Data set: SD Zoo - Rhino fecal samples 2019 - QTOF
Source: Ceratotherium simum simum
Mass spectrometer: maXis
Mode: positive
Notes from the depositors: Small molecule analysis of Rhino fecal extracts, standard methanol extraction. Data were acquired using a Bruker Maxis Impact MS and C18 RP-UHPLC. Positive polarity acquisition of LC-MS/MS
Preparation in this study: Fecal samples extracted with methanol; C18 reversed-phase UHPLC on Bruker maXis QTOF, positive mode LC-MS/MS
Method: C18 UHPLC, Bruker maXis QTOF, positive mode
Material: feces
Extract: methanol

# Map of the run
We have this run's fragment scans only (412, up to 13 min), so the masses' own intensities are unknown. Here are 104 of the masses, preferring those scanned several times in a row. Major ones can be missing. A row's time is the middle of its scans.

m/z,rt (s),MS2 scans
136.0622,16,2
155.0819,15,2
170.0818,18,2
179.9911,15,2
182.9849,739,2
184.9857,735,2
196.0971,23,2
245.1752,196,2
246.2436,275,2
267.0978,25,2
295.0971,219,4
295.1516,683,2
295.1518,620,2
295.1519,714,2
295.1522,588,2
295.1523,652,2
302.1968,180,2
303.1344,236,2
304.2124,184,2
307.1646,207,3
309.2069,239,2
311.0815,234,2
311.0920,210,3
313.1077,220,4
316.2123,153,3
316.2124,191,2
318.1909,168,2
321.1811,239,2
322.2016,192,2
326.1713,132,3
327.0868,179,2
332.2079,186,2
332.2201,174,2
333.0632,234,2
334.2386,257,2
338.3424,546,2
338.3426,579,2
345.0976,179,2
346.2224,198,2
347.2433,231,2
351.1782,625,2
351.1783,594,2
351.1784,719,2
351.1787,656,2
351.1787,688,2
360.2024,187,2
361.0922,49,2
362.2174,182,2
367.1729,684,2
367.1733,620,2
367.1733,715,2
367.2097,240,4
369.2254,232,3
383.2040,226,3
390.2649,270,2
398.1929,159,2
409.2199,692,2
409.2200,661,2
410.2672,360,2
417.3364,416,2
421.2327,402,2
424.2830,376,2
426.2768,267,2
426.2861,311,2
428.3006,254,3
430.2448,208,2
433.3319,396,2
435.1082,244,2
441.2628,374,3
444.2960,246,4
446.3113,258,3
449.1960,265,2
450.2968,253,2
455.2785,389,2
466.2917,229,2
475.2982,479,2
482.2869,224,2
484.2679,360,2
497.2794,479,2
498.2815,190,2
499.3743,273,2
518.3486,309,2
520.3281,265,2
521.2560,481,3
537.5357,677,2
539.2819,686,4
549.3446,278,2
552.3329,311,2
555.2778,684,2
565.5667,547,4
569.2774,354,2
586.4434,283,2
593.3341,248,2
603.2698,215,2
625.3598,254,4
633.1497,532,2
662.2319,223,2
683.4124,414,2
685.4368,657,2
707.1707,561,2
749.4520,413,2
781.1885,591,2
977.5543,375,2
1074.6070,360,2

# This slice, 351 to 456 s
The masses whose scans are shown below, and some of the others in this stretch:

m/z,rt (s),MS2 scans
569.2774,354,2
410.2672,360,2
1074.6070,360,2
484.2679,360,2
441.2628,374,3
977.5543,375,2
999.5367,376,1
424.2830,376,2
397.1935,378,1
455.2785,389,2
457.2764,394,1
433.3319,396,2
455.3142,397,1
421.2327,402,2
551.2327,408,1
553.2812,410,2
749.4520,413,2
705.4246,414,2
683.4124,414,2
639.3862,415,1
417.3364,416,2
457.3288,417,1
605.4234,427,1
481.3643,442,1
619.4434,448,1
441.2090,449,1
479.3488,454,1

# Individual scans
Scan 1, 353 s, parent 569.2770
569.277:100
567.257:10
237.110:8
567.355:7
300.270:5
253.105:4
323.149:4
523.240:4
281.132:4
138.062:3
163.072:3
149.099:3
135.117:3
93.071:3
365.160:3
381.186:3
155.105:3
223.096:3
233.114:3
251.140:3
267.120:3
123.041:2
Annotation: Losses from the precursor: C2H6O to 523.240. Fragments with one fitting formula: 135.117 C10H15+, 93.071 C7H9+.

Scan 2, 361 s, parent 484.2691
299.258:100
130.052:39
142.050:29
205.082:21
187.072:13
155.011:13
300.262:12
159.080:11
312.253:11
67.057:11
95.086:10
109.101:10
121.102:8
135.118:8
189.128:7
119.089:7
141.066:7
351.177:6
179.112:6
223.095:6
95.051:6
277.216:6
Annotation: Tentatively the lipid LPS 15:0 (C21H42NO9P, [M+H]+). (p = 0.58).
Annotated peaks: m/z 95.086 C7H11+; m/z 109.101 C8H13+; m/z 121.102 C9H13+; m/z 135.118 C10H15+; m/z 142.050 C6H8NO3+; m/z 155.011 C3H8O5P+; m/z 159.080 C11H11O+; m/z 187.072 C5H16O5P+; m/z 189.128 C13H17O+; m/z 277.216 C18H29O2+; m/z 299.258 C18H35O3+; m/z 312.253 C18H34NO3+

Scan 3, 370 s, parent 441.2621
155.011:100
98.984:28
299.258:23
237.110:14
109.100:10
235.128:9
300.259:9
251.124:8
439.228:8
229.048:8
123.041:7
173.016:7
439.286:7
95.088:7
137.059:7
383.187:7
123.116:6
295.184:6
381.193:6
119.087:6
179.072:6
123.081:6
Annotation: Tentative composition C20H42O8P+. (p = 0.57).
Annotated peaks: m/z 98.984 H4O4P+; m/z 109.100 C8H13+; m/z 119.087 C9H11+; m/z 123.081 C8H11O+; m/z 123.116 C9H15+; m/z 137.059 C8H9O2+; m/z 155.011 C3H8O5P+; m/z 179.072 C10H11O3+; m/z 229.048 C6H14O7P+; m/z 299.258 C18H35O3+; m/z 383.187 C16H32O8P+ (loss of C4H10)

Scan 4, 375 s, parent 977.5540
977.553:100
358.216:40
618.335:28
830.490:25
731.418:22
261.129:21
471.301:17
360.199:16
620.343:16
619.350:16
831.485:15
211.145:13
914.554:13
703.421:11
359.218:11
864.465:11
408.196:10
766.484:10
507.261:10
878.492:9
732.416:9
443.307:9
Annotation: Tentatively Cyclolinopeptide E, CCC(C)C1NC(=O)C(Cc2ccccc2)NC(=O)C(C(C)CC)NC(=O)C2CCCN2C(=O)C(Cc2ccccc2)NC(=O)C(C(C)C)NC(=O)C(C(C)CC)NC(=O)C(CC[S+](C)[O-])NC1=O or a related isomer (C51H76N8O9S, [M+H]+). (p = 0.52).
Annotated peaks: m/z 878.492 C46H68N7O8S+ (loss of C5H9NO); m/z 977.553 C51H77N8O9S+ precursor

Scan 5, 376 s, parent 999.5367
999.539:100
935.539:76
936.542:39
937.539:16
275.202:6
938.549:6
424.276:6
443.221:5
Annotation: Comes out with scan 4, and together they fit one molecule, C51H76N8O9S, as [M+H]+ there and [M+Na]+ here. That would make the ion C51H76N8NaO9S+.
Structure candidates for C51H76N8O9S [M+Na]+, most likely first: CCC(C)C1N=C(O)C(Cc2ccccc2)N=C(O)C(CC(C)C)N=C(O)C2CCCN2C(=O)C(Cc2ccccc2)N=C(O)C(C(C)C)N=C(O)C(CC(C)C)N=C(O)C(CC[S+](C)[O-])N=C1O: 0.43; Cyclolinopeptide E, CCC(C)C1NC(=O)C(Cc2ccccc2)NC(=O)C(C(C)CC)NC(=O)C2CCCN2C(=O)C(Cc2ccccc2)NC(=O)C(C(C)C)NC(=O)C(C(C)CC)NC(=O)C(CC[S+](C)[O-])NC1=O: 0.10; none of these: 0.47

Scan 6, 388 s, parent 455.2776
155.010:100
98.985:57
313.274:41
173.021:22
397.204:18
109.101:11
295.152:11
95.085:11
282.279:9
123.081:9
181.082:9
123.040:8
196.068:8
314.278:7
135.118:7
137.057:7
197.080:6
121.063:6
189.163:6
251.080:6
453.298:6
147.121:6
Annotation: Tentative composition C21H44O8P+. This scan alone may not settle the call. (p = 0.71).
Annotated peaks: m/z 95.085 C7H11+; m/z 98.985 H4O4P+; m/z 109.101 C8H13+; m/z 123.081 C8H11O+; m/z 135.118 C10H15+; m/z 155.010 C3H8O5P+; m/z 173.021 C3H10O6P+; m/z 313.274 C19H37O3+

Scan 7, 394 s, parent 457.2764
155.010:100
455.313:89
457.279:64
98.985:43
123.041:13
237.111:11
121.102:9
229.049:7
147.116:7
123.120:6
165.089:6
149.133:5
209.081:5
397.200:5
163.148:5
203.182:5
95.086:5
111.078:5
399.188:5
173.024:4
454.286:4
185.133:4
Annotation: Tentatively Bis[2-(2-butoxyethoxy)ethyl] hexandioate, CCCCOCCOCCOC(=O)CCCCC(=O)OCCOCCOCCCC (C22H42O8, [M+Na]+). This ion alone may not settle the call. (p = 0.54).
Annotated peaks: m/z 95.086 C7H11+; m/z 111.078 C5H12NaO+; m/z 121.102 C9H13+; m/z 123.041 C5H8NaO2+; m/z 149.133 C11H17+; m/z 163.148 C12H19+; m/z 165.089 C8H14NaO2+; m/z 185.133 C14H17+; m/z 203.182 C15H23+; m/z 457.279 C22H42NaO8+ precursor

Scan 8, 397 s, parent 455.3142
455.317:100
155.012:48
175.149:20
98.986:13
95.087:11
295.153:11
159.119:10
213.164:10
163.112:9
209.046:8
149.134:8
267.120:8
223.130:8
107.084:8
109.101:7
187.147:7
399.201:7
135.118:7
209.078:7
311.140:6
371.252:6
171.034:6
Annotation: Ion formula C29H43O4+; adduct and structure open. This scan alone may not settle the call.

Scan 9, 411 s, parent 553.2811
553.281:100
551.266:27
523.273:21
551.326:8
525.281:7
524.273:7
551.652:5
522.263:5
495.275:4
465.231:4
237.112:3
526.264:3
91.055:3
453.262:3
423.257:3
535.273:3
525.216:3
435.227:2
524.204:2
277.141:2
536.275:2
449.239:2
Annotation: Tentative composition C30H42NaO8+. This scan alone may not settle the call. (p = 0.74).
Annotated peaks: m/z 91.055 C7H7+; m/z 277.141 C14H22NaO4+; m/z 423.257 C27H35O4+; m/z 465.231 C28H33O6+; m/z 523.273 C29H40NaO7+ (loss of CH2O); m/z 525.281 C29H42NaO7+ (loss of CO); m/z 535.273 C30H40NaO7+ (loss of H2O); m/z 553.281 C30H42NaO8+ precursor

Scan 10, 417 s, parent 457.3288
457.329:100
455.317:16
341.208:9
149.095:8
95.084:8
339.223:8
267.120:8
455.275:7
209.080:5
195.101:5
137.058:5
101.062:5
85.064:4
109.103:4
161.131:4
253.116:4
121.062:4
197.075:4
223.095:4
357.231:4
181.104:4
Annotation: Tentative composition C29H45O4+. This scan alone may not settle the call.

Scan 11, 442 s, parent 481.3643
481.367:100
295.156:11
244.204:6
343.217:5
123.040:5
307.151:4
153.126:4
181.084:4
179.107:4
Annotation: Ion formula C30H50NaO3+; adduct and structure open. This ion alone may not settle the call.

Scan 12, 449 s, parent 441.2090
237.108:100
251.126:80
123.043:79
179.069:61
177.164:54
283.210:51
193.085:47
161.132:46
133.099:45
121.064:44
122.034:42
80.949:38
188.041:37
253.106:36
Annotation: Likely formula C20H34O9 ([M+Na]+, ion C20H34NaO9+). This scan alone may not settle the call. (p = 0.80).
Annotated peaks: m/z 121.064 C8H9O+; m/z 123.043 C7H7O2+; m/z 161.132 C12H17+; m/z 177.164 C13H21+; m/z 179.069 C8H12NaO3+; m/z 193.085 C9H14NaO3+; m/z 251.126 C12H20NaO4+; m/z 253.106 C11H18NaO5+

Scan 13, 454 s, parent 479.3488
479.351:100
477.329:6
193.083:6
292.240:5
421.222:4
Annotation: Tentative composition C30H48NaO3+. This ion alone may not settle the call. (p = 0.81).
Annotated peaks: m/z 193.083 C9H14NaO3+; m/z 479.351 C30H48NaO3+ precursor

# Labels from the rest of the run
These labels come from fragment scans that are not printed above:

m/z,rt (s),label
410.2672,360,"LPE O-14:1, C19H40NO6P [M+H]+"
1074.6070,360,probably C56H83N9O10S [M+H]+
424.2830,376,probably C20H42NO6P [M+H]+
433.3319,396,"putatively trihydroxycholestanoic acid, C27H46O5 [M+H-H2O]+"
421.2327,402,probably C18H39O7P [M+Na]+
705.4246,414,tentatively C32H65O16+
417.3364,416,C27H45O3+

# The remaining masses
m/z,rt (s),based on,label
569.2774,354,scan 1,no label
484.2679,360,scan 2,"tentatively LPS 15:0, C21H42NO9P [M+H]+"
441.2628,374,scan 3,tentatively C20H42O8P+
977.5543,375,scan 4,"tentatively Cyclolinopeptide E or an isomer, C51H76N8O9S [M+H]+"
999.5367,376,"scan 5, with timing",probably [M+Na]+ of the molecule that gives 977.5543 (tentatively Cyclolinopeptide E or an isomer)
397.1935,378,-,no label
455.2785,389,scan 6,tentatively C21H44O8P+
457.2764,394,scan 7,"tentatively Bis[2-(2-butoxyethoxy)ethyl] hexandioate, C22H42O8 [M+Na]+, usually a lab contaminant"
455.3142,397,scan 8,probably C29H43O4+
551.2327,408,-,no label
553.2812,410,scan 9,tentatively C30H42NaO8+
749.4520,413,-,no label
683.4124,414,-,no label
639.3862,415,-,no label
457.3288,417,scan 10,tentatively C29H45O4+
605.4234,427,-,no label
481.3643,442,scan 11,probably C30H50NaO3+
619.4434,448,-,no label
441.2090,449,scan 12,probably C20H34O9 [M+Na]+
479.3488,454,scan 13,tentatively C30H48NaO3+

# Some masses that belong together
- At 375 s, 2 masses probably come from one molecule, tentatively Cyclolinopeptide E or an isomer (C51H76N8O9S): 977.5543 [M+H]+ and 999.5367 [M+Na]+.